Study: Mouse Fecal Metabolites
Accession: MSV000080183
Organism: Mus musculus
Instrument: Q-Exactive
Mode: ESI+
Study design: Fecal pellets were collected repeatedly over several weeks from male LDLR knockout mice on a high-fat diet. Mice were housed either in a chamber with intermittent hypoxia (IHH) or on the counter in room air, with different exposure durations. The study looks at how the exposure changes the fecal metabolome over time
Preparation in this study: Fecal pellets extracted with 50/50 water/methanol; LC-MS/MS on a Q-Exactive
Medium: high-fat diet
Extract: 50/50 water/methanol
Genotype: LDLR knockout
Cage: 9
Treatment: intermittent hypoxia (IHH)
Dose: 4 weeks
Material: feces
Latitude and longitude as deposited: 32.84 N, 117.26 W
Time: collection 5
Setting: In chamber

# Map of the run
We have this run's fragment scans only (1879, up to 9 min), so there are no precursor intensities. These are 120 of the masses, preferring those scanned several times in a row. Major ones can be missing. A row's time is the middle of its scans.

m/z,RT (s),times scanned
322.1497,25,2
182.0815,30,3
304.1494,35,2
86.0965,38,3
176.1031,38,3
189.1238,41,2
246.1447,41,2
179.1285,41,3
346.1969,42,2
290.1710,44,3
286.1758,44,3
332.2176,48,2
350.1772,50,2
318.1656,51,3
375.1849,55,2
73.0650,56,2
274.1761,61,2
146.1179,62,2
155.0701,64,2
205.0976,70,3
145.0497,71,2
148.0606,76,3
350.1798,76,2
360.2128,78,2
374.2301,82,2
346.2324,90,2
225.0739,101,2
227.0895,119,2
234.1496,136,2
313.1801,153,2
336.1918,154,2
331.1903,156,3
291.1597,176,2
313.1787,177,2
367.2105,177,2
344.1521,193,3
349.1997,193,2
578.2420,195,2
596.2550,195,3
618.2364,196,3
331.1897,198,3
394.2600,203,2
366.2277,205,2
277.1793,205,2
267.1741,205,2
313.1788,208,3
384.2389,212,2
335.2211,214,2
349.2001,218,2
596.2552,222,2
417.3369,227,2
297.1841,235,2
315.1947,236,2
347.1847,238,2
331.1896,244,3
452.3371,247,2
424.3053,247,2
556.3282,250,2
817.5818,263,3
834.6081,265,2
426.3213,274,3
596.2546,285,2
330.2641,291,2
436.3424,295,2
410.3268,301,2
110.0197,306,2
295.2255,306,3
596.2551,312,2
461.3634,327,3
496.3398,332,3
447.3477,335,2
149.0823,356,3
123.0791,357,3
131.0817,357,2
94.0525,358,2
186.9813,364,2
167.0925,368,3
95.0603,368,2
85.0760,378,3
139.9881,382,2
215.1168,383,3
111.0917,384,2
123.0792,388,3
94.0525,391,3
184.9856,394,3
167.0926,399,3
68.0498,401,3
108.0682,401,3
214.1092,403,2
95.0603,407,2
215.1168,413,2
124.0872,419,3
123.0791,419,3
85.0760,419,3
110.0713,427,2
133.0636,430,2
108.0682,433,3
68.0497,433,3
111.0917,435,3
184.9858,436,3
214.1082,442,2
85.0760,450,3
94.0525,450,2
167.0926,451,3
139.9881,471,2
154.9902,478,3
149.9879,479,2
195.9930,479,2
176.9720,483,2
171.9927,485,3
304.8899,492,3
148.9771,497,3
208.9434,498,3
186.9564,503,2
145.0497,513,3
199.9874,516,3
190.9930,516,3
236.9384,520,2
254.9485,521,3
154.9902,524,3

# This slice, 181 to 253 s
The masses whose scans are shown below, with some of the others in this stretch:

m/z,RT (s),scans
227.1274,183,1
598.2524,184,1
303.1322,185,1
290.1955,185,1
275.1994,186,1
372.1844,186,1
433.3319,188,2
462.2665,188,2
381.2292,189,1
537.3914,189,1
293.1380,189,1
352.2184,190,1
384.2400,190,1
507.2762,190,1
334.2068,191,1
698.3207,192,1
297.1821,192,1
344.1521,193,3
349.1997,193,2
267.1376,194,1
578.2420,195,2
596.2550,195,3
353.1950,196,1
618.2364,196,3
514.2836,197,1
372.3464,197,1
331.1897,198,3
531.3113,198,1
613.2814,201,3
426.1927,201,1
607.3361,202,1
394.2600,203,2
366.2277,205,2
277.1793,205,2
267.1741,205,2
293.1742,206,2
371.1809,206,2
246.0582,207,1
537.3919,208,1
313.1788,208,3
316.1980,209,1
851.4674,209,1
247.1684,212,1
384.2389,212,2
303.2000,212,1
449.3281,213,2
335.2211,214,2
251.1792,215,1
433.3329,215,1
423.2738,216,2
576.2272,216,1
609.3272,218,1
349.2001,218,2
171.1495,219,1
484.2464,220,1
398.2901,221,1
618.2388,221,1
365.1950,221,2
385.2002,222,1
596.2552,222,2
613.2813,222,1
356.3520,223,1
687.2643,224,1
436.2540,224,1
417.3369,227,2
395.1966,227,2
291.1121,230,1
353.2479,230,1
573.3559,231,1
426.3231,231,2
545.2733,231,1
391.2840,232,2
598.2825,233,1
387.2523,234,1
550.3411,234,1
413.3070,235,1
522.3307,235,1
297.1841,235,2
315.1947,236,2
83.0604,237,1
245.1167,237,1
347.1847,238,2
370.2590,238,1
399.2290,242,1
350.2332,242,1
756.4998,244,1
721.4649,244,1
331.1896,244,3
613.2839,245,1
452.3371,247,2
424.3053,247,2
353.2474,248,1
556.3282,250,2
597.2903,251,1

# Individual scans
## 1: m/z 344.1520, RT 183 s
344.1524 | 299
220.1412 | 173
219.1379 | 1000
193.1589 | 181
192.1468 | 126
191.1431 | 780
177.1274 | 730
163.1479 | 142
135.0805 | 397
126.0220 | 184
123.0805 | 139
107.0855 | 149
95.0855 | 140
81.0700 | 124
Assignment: C16H26NO5S+; most likely C16H25NO5S as [M+H]+. No structure assigned.

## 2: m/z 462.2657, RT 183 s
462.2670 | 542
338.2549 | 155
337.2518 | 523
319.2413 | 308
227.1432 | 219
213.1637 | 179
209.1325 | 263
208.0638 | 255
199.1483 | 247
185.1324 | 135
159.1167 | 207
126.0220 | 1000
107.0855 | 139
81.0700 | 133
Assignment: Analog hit: Taurodeoxycholic acid | CC(CCC(=O)NCCS(=O)(=O)O)C1CCC2C3CCC4CC(O)CCC4(C)C3CC(O)C12C | [M+H-2H2O]+ | delta -2.0157 | -H2. Ion formula C26H40NO4S+. Treat the relationship as a lead only.

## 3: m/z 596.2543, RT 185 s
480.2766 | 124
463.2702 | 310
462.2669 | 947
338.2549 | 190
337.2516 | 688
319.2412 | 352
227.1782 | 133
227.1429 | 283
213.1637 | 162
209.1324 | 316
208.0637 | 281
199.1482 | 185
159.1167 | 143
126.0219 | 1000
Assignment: [M+H]+ of C26H45NO10S2; a weak lead is 3-Sulfocholyltaurine, CC(CCC(=O)NCCS(=O)(=O)O)C1CCC2C3C(O)CC4CC(OS(=O)(=O)O)CCC4(C)C3CC(O)C12C or something close to it.
Possible structures for C26H45NO10S2 [M+H]+ (probability): 3-Sulfocholyltaurine, CC(CCC(=O)NCCS(=O)(=O)O)C1CCC2C3C(O)CC4CC(OS(=O)(=O)O)CCC4(C)C3CC(O)C12C, p=0.40; CC(CCC(=O)NCCS(=O)(=O)O)C1CCC2C3C(OS(=O)(=O)O)CC4CC(O)CCC4(C)C3CC(O)C12C, p=0.13; CC(CCC(=O)NCCS(=O)(=O)O)C1CCC2C3C(OS(=O)(=O)O)C(O)C4CC(O)CCC4(C)C3CCC12C, p=0.06; not listed, p=0.41

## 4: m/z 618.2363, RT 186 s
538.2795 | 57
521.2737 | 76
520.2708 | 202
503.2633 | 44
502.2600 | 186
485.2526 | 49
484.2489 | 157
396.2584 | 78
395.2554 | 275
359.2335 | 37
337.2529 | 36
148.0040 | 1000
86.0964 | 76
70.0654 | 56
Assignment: Comes out with scan 3, and together they fit one molecule, C26H45NO10S2, as [M+H]+ there and [M+Na]+ here. [M+Na]+ of C26H45NO10S2; a weak lead is 3-Sulfocholyltaurine, CC(CCC(=O)NCCS(=O)(=O)O)C1CCC2C3C(O)CC4CC(OS(=O)(=O)O)CCC4(C)C3CC(O)C12C or something close to it.
Possible structures for C26H45NO10S2 [M+Na]+ (probability): 3-Sulfocholyltaurine, CC(CCC(=O)NCCS(=O)(=O)O)C1CCC2C3C(O)CC4CC(OS(=O)(=O)O)CCC4(C)C3CC(O)C12C, p=0.14; CC(CCC(=O)NCCS(=O)(=O)O)C1CCC2C3C(OS(=O)(=O)O)CC4CC(O)CCC4(C)C3CC(O)C12C, p=0.09; CC(CCC(=O)NCCS(=O)(=O)O)C1CCC2C3C(OS(=O)(=O)O)C(O)C4CC(O)CCC4(C)C3CCC12C, p=0.07; not listed, p=0.70

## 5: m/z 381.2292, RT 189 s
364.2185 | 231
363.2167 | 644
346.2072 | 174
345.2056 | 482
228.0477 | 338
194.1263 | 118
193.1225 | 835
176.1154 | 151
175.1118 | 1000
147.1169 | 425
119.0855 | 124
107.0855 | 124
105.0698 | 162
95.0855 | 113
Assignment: C21H33O6+; most likely C21H32O6 as [M+H]+. No structure assigned.

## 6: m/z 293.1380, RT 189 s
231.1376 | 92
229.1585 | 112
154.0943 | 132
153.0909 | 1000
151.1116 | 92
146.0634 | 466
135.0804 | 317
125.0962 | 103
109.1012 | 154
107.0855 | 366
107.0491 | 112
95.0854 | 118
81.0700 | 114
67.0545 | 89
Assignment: C16H21O5+; most likely C16H20O5 as [M+H]+. No structure assigned.

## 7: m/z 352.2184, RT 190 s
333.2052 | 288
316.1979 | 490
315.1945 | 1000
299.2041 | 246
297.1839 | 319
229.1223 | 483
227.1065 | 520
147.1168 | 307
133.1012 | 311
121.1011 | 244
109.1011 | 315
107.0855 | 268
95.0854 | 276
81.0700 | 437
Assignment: Probably not a sample metabolite as such: calcium adduct ion, CaC15H38NO3S+.

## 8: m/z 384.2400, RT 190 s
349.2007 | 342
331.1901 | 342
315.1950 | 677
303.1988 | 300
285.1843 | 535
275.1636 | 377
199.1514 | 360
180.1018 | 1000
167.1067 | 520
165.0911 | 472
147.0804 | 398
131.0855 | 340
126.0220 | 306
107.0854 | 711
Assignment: Ion formula C20H34NO6+; adduct and structure open. This scan alone may not settle the call.

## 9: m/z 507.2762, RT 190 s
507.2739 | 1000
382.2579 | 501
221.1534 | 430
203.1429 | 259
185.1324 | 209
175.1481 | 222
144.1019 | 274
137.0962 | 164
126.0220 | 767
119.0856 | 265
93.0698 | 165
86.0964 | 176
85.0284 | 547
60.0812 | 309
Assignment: C23H43N2O8S+; most likely C23H42N2O8S as [M+H]+. No structure assigned.
Possible structures for C23H42N2O8S [M+H]+ (probability): C[N+](C)(C)CC(CC(=O)[O-])OC(=O)CCCCCCCC=CCCCC(=O)NCCS(=O)(=O)O (in silico), p=0.11; not listed, p=0.89

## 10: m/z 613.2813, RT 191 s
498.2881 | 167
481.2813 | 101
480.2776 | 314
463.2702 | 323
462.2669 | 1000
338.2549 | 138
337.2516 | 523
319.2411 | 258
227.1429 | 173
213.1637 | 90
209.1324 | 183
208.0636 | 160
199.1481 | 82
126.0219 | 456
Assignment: [M+NH4]+ of C26H45NO10S2; a weak lead is 3-Sulfocholyltaurine, CC(CCC(=O)NCCS(=O)(=O)O)C1CCC2C3C(O)CC4CC(OS(=O)(=O)O)CCC4(C)C3CC(O)C12C or something close to it.
Possible structures for C26H45NO10S2 [M+NH4]+ (probability): 3-Sulfocholyltaurine, CC(CCC(=O)NCCS(=O)(=O)O)C1CCC2C3C(O)CC4CC(OS(=O)(=O)O)CCC4(C)C3CC(O)C12C, p=0.28; CC(CCC(=O)NCCS(=O)(=O)O)C1CCC2C3C(OS(=O)(=O)O)CC4CC(O)CCC4(C)C3CC(O)C12C, p=0.14; CC(CCC(=O)NCCS(=O)(=O)O)C1CCC2C3C(O)CC4CC(O)CCC4(C)C3CC(OS(=O)(=O)O)C12C (in silico), p=0.03; not listed, p=0.55

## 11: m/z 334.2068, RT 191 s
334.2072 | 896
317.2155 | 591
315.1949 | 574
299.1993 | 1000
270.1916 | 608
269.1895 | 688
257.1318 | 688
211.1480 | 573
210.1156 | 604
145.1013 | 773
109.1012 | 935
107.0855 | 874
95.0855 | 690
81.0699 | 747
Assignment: Precursor loses CH2O2 + H2O to 270.1916. Tentative composition C20H29O4+. What was isolated is the M+1 isotope of that ion.

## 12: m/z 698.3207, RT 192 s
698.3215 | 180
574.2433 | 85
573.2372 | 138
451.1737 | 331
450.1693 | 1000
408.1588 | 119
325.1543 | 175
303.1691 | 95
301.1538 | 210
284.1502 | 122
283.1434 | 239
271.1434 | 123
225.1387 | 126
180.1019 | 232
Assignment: C35H48N5O8S+; most likely C35H47N5O8S as [M+H]+. No structure assigned. Class: Tetrapyrroles and derivatives.

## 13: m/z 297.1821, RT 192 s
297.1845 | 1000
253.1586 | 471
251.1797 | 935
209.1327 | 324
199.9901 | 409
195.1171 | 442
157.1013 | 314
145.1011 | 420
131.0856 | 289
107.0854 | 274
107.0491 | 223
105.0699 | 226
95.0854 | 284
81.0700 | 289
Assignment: Tentative composition C20H25O2+. This scan alone may not settle the call.

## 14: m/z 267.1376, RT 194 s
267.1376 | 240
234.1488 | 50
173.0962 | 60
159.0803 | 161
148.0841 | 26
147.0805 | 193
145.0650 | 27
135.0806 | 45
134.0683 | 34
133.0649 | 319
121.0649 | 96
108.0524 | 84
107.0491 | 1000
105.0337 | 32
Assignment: C18H19O2+; most likely C18H18O2 as [M+H]+. No structure assigned.
Possible structures for C18H18O2 [M+H]+ (probability): 4b,5,6,10b,11,12-hexahydrochrysene-2,8-diol, Oc1ccc2c(c1)CCC1c3ccc(O)cc3CCC21, p=0.08; Oc1ccc2c(c1)CCC1(C2)Cc2ccc(O)cc2C1, p=0.05; Oc1ccc2c(c1)CC1(CC2)Cc2ccc(O)cc2C1, p=0.04; not listed, p=0.83

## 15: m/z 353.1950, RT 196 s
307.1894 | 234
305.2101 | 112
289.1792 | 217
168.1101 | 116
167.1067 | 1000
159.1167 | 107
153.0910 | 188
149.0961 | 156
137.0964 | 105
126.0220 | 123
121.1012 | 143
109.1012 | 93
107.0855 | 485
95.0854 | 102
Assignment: Precursor loses CH2O2 to 307.1894, CH2O2 + H2O to 289.1792. C19H29O6+; most likely C19H28O6 as [M+H]+. No structure assigned.

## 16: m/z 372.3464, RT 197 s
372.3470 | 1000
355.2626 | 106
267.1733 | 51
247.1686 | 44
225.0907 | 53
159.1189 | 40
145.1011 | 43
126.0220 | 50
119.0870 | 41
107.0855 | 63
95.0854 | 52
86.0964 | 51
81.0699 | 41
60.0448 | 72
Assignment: Tentative composition C22H46NO3+. This scan alone may not settle the call.

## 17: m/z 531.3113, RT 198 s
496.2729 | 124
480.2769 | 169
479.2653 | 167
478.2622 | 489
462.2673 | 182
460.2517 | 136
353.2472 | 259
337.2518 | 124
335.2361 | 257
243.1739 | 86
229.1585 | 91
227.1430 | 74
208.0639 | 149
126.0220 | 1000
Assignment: Precursor loses H2O + NH3 to 496.2729. Tentative composition C26H47N2O7S+. Class: Steroids and steroid derivatives.
Possible structures for C26H43NO7S [M+NH4]+ (probability): CC(CCC(=O)NCCS(=O)(=O)O)C1CCC2C3C(=O)C(O)C4CC(O)CCC4(C)C3CCC12C (in silico), p=0.14; not listed, p=0.86

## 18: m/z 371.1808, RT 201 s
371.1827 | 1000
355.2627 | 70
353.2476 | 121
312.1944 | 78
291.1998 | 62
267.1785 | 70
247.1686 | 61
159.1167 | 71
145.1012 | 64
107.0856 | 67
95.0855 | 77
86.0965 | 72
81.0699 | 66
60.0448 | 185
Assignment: Small ions: 159.1167 C12H15+, 107.0856 C8H11+, 95.0855 C7H11+, 86.0965 C5H12N+, 60.0448 C2H6NO+. Commonly read as 86.0965 (leucine or isoleucine immonium), though other structures fit.

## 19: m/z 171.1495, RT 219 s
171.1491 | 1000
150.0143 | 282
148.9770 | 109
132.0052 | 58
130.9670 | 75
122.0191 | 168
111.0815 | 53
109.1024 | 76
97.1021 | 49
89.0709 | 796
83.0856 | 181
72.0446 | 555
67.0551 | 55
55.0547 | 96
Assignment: [M+H]+ of C9H18N2O; best candidate, uncertain: 3-Cyclohexyl-1,1-dimethylurea, CN(C)C(=O)NC1CCCCC1.
Possible structures for C9H18N2O [M+H]+ (probability): 3-Cyclohexyl-1,1-dimethylurea, CN(C)C(=O)NC1CCCCC1, p=0.62; not listed, p=0.38

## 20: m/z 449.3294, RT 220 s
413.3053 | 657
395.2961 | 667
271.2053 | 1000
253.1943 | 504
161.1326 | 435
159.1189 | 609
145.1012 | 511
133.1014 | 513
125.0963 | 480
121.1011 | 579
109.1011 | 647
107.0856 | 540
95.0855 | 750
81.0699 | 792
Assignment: Precursor loses 3 H2O to 395.2961. Small ions: 121.1011 C9H13+, 109.1011 C8H13+, 107.0856 C8H11+, 95.0855 C7H11+, 81.0699 C6H9+. Formula candidates: C26H46N2O2P+ 0.11.

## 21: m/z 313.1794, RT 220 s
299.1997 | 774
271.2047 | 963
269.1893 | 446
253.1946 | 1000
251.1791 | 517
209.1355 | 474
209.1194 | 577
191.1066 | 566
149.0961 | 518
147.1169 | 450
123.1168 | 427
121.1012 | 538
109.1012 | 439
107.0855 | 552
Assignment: Precursor loses CO2 to 269.1893. Ion formula C20H25O3+; adduct and structure open. This scan alone may not settle the call.

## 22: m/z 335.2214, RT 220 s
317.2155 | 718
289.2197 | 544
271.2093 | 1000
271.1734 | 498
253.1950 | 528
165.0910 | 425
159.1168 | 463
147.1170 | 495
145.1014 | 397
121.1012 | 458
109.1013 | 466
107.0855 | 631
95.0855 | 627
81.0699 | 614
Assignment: Ion formula C20H31O4+; adduct and structure open.

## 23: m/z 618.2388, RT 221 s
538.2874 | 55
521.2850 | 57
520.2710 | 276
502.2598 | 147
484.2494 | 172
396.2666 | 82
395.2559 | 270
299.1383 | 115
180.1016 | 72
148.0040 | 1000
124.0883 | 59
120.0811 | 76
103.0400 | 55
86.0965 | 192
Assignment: [M+Na]+ of C26H45NO10S2; a weak lead is 3-Sulfocholyltaurine, CC(CCC(=O)NCCS(=O)(=O)O)C1CCC2C3C(O)CC4CC(OS(=O)(=O)O)CCC4(C)C3CC(O)C12C or something close to it.
Possible structures for C26H45NO10S2 [M+Na]+ (probability): 3-Sulfocholyltaurine, CC(CCC(=O)NCCS(=O)(=O)O)C1CCC2C3C(O)CC4CC(OS(=O)(=O)O)CCC4(C)C3CC(O)C12C, p=0.13; CC(CCC(=O)NCCS(=O)(=O)O)C1CCC2C3C(OS(=O)(=O)O)CC4CC(O)CCC4(C)C3CC(O)C12C, p=0.09; CC(CCC(=O)NCCS(=O)(=O)O)C1CCC2C3C(OS(=O)(=O)O)C(O)C4CC(O)CCC4(C)C3CCC12C, p=0.07; not listed, p=0.71

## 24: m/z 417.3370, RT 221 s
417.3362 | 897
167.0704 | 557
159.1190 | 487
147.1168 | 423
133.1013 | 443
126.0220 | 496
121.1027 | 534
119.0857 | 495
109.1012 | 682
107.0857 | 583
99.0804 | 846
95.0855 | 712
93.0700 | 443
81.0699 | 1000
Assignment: Small ions: 119.0857 C9H11+, 109.1012 C8H13+, 107.0857 C8H11+, 95.0855 C7H11+, 81.0699 C6H9+.

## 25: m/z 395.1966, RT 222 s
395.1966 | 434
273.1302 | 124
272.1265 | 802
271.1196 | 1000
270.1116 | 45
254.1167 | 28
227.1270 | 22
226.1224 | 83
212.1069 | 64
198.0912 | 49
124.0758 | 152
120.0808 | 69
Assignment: Tentative composition C23H27N2O4+.

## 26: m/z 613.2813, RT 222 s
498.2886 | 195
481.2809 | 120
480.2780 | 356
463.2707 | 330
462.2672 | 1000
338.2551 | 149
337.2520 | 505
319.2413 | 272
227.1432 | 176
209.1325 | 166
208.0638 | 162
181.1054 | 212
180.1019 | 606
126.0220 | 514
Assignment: [M+NH4]+ of C26H45NO10S2; a weak lead is 3-Sulfocholyltaurine, CC(CCC(=O)NCCS(=O)(=O)O)C1CCC2C3C(O)CC4CC(OS(=O)(=O)O)CCC4(C)C3CC(O)C12C or something close to it. Class: Steroids and steroid derivatives.
Possible structures for C26H45NO10S2 [M+NH4]+ (probability): 3-Sulfocholyltaurine, CC(CCC(=O)NCCS(=O)(=O)O)C1CCC2C3C(O)CC4CC(OS(=O)(=O)O)CCC4(C)C3CC(O)C12C, p=0.13; CC(CCC(=O)NCCS(=O)(=O)O)C1CCC2C3C(OS(=O)(=O)O)CC4CC(O)CCC4(C)C3CC(O)C12C, p=0.06; CC(CCC(=O)NCCS(=O)(=O)O)C1CCC2C3C(OS(=O)(=O)O)C(O)C4CC(O)CCC4(C)C3CCC12C, p=0.04; not listed, p=0.77

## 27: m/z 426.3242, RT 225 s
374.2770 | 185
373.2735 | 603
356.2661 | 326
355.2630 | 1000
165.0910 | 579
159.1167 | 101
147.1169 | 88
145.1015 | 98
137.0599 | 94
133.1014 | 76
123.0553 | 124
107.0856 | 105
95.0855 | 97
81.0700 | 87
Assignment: [M+NH4]+ of C24H40O5; best candidate, uncertain: Muricholic acid, CC(CCC(=O)O)C1CCC2C3C(O)C(O)C4CC(O)CCC4(C)C3CCC12C. Class: Steroids and steroid derivatives. This scan alone may not settle the call.
Possible structures for C24H40O5 [M+NH4]+ (probability): Muricholic acid, CC(CCC(=O)O)C1CCC2C3C(O)C(O)C4CC(O)CCC4(C)C3CCC12C, p=0.67; CC(CCC(=O)O)C1CCC2C3C(O)CC4CC(O)CCC4(C)C3C(O)CC12C, p=0.04; not listed, p=0.29

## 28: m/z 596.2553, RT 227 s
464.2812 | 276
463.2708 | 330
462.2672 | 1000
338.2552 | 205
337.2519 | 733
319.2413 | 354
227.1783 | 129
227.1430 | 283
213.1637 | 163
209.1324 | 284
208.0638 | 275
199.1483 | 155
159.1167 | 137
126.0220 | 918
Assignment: Appears at about the same time as scan 23, and together they fit one molecule, C26H45NO10S2, as [M+Na]+ there and [M+H]+ here. [M+H]+ of C26H45NO10S2; a weak lead is 3-Sulfocholyltaurine, CC(CCC(=O)NCCS(=O)(=O)O)C1CCC2C3C(O)CC4CC(OS(=O)(=O)O)CCC4(C)C3CC(O)C12C or something close to it.
Possible structures for C26H45NO10S2 [M+H]+ (probability): 3-Sulfocholyltaurine, CC(CCC(=O)NCCS(=O)(=O)O)C1CCC2C3C(O)CC4CC(OS(=O)(=O)O)CCC4(C)C3CC(O)C12C, p=0.40; CC(CCC(=O)NCCS(=O)(=O)O)C1CCC2C3C(OS(=O)(=O)O)CC4CC(O)CCC4(C)C3CC(O)C12C, p=0.13; CC(CCC(=O)NCCS(=O)(=O)O)C1CCC2C3C(OS(=O)(=O)O)C(O)C4CC(O)CCC4(C)C3CCC12C, p=0.06; not listed, p=0.41

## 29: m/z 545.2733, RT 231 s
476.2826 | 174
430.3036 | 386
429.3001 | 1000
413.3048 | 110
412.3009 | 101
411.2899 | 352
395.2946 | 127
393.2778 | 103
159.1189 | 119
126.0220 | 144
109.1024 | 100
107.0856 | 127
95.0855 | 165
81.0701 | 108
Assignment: Tentative composition C27H45O9S+. Class: Steroids and steroid derivatives.

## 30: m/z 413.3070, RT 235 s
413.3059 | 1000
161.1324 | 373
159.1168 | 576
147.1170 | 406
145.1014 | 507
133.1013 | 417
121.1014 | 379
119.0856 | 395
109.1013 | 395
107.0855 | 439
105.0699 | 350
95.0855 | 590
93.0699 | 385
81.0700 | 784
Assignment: Tentative composition C27H41O3+. This scan alone may not settle the call.

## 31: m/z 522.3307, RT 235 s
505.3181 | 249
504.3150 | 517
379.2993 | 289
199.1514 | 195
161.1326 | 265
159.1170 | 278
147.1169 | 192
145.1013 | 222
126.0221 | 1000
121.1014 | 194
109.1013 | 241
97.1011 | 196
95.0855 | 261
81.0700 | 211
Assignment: Small ions: 161.1326 C12H17+, 159.1170 C12H15+, 145.1013 C11H13+, 109.1013 C8H13+, 95.0855 C7H11+.

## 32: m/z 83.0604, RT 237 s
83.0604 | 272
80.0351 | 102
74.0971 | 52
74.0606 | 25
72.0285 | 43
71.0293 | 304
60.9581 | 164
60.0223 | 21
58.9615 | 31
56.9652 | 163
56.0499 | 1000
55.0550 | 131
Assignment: Precursor loses HCN to 56.0499. [M+H]+ of C4H6N2; best candidate, uncertain: Fomepizole, Cc1cn[nH]c1. Class: Azoles.
Possible structures for C4H6N2 [M+H]+ (probability): Fomepizole, Cc1cn[nH]c1, p=0.67; 4-methylimidazole, Cc1cnc[nH]1, p=0.07; not listed, p=0.26

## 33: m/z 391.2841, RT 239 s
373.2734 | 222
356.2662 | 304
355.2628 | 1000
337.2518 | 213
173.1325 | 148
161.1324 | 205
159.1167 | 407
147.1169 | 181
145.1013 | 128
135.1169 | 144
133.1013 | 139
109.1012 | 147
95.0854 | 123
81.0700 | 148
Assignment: Precursor loses H2O to 373.2734, 2 H2O to 355.2628, 3 H2O to 337.2518. Likely cholic acid, CC(CCC(=O)O)C1CCC2C3C(O)CC4CC(O)CCC4(C)C3CC(O)C12C or a close isomer (C24H40O5, [M+H-H2O]+). Class: Steroids and steroid derivatives.
Possible structures (probability): cholic acid, CC(CCC(=O)O)C1CCC2C3C(O)CC4CC(O)CCC4(C)C3CC(O)C12C as [M+H-H2O]+, p=0.35; CC(CCC(=O)O)C1CCC2C3CCC4CC(O)CCC4(C)C34OC4CC12C as [M+H]+, p=0.04; 3beta-Hydroxy-11-oxo-5beta-cholan-24-oic Acid, CC(CCC(=O)O)C1CCC2C3CCC4CC(O)CCC4(C)C3C(=O)CC12C as [M+H]+, p=0.04; CC(CCC(=O)O)C1CCC2C3C(O)CC4CC(O)CCC4(C)C3C(O)CC12C as [M+H-H2O]+, p=0.04; 3alpha,12alpha,15alpha-Trihydroxy-5beta-cholan-24-oic Acid, CC(CCC(=O)O)C1CC(O)C2C3CCC4CC(O)CCC4(C)C3CC(O)C12C as [M+H-H2O]+, p=0.04; not listed, p=0.49

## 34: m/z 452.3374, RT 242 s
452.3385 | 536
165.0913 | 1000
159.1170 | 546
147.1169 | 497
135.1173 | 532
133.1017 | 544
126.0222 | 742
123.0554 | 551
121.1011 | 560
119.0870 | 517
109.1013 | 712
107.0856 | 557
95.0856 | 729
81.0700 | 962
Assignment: Tentative composition C26H46NO5+.

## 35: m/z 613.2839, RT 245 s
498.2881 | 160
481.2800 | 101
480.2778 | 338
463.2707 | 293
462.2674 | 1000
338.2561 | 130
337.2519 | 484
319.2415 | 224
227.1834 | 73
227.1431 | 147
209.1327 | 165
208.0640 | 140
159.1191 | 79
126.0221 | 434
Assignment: [M+NH4]+ of C26H45NO10S2; a weak lead is 3-Sulfocholyltaurine, CC(CCC(=O)NCCS(=O)(=O)O)C1CCC2C3C(O)CC4CC(OS(=O)(=O)O)CCC4(C)C3CC(O)C12C or something close to it. Class: Steroids and steroid derivatives.
Possible structures for C26H45NO10S2 [M+NH4]+ (probability): 3-Sulfocholyltaurine, CC(CCC(=O)NCCS(=O)(=O)O)C1CCC2C3C(O)CC4CC(OS(=O)(=O)O)CCC4(C)C3CC(O)C12C, p=0.28; CC(CCC(=O)NCCS(=O)(=O)O)C1CCC2C3C(OS(=O)(=O)O)CC4CC(O)CCC4(C)C3CC(O)C12C, p=0.14; CC(CCC(=O)NCCS(=O)(=O)O)C1CCC2C3C(O)CC4CC(O)CCC4(C)C3CC(OS(=O)(=O)O)C12C (in silico), p=0.03; not listed, p=0.55

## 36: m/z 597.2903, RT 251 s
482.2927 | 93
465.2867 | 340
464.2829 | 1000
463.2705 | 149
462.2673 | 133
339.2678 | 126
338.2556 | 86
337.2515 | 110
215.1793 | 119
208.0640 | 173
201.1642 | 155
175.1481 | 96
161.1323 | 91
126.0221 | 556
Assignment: Likely Taurochenodeoxycholic acid 3-sulfate, CC(CCC(=O)NCCS(=O)(=O)O)C1CCC2C3C(O)CC4CC(OS(=O)(=O)O)CCC4(C)C3CCC12C or a close isomer (C26H45NO9S2, [M+NH4]+).
Possible structures for C26H45NO9S2 [M+NH4]+ (probability): Taurochenodeoxycholic acid 3-sulfate, CC(CCC(=O)NCCS(=O)(=O)O)C1CCC2C3C(O)CC4CC(OS(=O)(=O)O)CCC4(C)C3CCC12C, p=0.38; Taurochenodeoxycholic acid 7-sulfate, CC(CCC(=O)NCCS(=O)(=O)O)C1CCC2C3C(OS(=O)(=O)O)CC4CC(O)CCC4(C)C3CCC12C, p=0.12; taurodeoxycholic acid 3-sulfate, CC(CCC(=O)NCCS(=O)(=O)O)C1CCC2C3CCC4CC(OS(=O)(=O)O)CCC4(C)C3CC(O)C12C, p=0.09; not listed, p=0.41

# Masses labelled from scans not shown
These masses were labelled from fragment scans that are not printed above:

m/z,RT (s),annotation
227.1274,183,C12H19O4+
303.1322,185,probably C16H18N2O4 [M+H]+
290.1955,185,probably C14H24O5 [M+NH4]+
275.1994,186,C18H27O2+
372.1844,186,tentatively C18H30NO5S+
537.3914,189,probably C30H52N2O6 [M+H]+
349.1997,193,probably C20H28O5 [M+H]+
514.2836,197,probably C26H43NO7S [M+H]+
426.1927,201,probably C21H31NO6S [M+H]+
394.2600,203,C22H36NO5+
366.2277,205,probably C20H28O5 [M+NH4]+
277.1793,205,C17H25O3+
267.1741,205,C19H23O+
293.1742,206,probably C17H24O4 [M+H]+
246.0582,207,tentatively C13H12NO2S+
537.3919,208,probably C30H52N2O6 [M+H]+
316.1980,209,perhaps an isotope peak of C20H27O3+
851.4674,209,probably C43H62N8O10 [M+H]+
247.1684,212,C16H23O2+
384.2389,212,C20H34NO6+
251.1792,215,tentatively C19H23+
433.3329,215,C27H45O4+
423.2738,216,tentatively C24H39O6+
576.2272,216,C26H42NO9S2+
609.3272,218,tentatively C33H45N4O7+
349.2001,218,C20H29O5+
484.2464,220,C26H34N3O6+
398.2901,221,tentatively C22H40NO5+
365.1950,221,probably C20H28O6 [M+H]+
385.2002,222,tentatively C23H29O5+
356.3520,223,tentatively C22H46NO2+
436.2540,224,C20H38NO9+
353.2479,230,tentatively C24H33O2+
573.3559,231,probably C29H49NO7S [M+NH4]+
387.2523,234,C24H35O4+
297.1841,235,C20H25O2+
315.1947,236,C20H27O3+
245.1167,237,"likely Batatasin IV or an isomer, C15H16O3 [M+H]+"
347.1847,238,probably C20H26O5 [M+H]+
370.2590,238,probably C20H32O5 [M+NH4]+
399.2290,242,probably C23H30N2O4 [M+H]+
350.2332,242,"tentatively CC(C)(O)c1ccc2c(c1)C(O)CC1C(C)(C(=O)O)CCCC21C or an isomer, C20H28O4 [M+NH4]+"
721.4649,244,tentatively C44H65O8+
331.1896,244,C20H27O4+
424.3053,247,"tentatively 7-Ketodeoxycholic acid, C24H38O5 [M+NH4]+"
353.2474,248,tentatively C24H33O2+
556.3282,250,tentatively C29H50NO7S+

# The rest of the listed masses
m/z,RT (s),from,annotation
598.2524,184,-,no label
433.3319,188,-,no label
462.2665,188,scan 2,C26H40NO4S+
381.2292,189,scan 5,probably C21H32O6 [M+H]+
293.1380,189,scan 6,probably C16H20O5 [M+H]+
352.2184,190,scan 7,probably a calcium adduct ion
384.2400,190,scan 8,probably C20H34NO6+
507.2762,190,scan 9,probably C23H42N2O8S [M+H]+
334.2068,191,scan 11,perhaps an isotope peak of C20H29O4+
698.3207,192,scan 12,probably C35H47N5O8S [M+H]+
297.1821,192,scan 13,tentatively C20H25O2+
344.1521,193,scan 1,probably C16H25NO5S [M+H]+
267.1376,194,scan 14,probably C18H18O2 [M+H]+
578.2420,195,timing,probably [M+H-H2O]+ of the molecule that gives 596.2550 (tentatively 3-Sulfocholyltaurine or an isomer)
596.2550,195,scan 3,"tentatively 3-Sulfocholyltaurine or an isomer, C26H45NO10S2 [M+H]+"
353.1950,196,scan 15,probably C19H28O6 [M+H]+
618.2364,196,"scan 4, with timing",probably [M+Na]+ of the molecule that gives 596.2550 (tentatively 3-Sulfocholyltaurine or an isomer)
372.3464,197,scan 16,tentatively C22H46NO3+
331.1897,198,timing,probably [M+H-H2O]+ of the molecule that gives 349.1997 (C20H28O5)
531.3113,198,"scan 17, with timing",probably [M+NH4]+ of the molecule that gives 514.2836 (C26H43NO7S)
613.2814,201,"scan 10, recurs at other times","tentatively 3-Sulfocholyltaurine or an isomer, C26H45NO10S2 [M+NH4]+ (perhaps background, or a peak's tail)"
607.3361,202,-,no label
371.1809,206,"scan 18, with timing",probably [M+Na]+ of the molecule that gives 366.2277 (C20H28O5)
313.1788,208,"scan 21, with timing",probably [M+H-2H2O]+ of the molecule that gives 366.2277 (C20H28O5)
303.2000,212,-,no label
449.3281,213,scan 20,no label
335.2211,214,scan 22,C20H31O4+
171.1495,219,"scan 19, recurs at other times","tentatively 3-Cyclohexyl-1,1-dimethylurea, C9H18N2O [M+H]+ (perhaps background, or a peak's tail)"
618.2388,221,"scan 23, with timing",probably [M+Na]+ of the molecule that gives 596.2552 (tentatively 3-Sulfocholyltaurine or an isomer)
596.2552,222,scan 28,"tentatively 3-Sulfocholyltaurine or an isomer, C26H45NO10S2 [M+H]+"
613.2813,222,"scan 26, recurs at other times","tentatively 3-Sulfocholyltaurine or an isomer, C26H45NO10S2 [M+NH4]+ (perhaps background, or a peak's tail)"
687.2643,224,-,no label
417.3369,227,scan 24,no label
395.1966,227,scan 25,tentatively C23H27N2O4+
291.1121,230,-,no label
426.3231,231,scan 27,"tentatively Muricholic acid, C24H40O5 [M+NH4]+"
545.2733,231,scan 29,tentatively C27H45O9S+
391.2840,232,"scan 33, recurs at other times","likely cholic acid or an isomer, C24H40O5 [M+H-H2O]+ (perhaps background, or a peak's tail)"
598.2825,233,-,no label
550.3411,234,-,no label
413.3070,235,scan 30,tentatively C27H41O3+
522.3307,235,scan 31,no label
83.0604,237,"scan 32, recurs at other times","tentatively Fomepizole, C4H6N2 [M+H]+ (perhaps background, or a peak's tail)"
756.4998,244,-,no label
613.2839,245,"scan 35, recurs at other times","tentatively 3-Sulfocholyltaurine or an isomer, C26H45NO10S2 [M+NH4]+ (perhaps background, or a peak's tail)"
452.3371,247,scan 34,tentatively C26H46NO5+
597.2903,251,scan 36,"likely Taurochenodeoxycholic acid 3-sulfate or an isomer, C26H45NO9S2 [M+NH4]+"

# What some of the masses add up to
- At 193 s, 2 masses probably come from one molecule, C20H28O5: 349.1997 [M+H]+ and 331.1897 [M+H-H2O]+.
- At 195 s, 3 masses probably come from one molecule, tentatively 3-Sulfocholyltaurine or an isomer (C26H45NO10S2): 596.2550 [M+H]+, 618.2364 [M+Na]+ and 578.2420 [M+H-H2O]+.
- At 197 s, 2 masses probably come from one molecule, C26H43NO7S: 514.2836 [M+H]+ and 531.3113 [M+NH4]+.
- At 205 s, 3 masses probably come from one molecule, C20H28O5: 366.2277 [M+NH4]+, 371.1809 [M+Na]+ and 313.1788 [M+H-2H2O]+.
- At 222 s, 2 masses probably come from one molecule, tentatively 3-Sulfocholyltaurine or an isomer (C26H45NO10S2): 596.2552 [M+H]+ and 618.2388 [M+Na]+.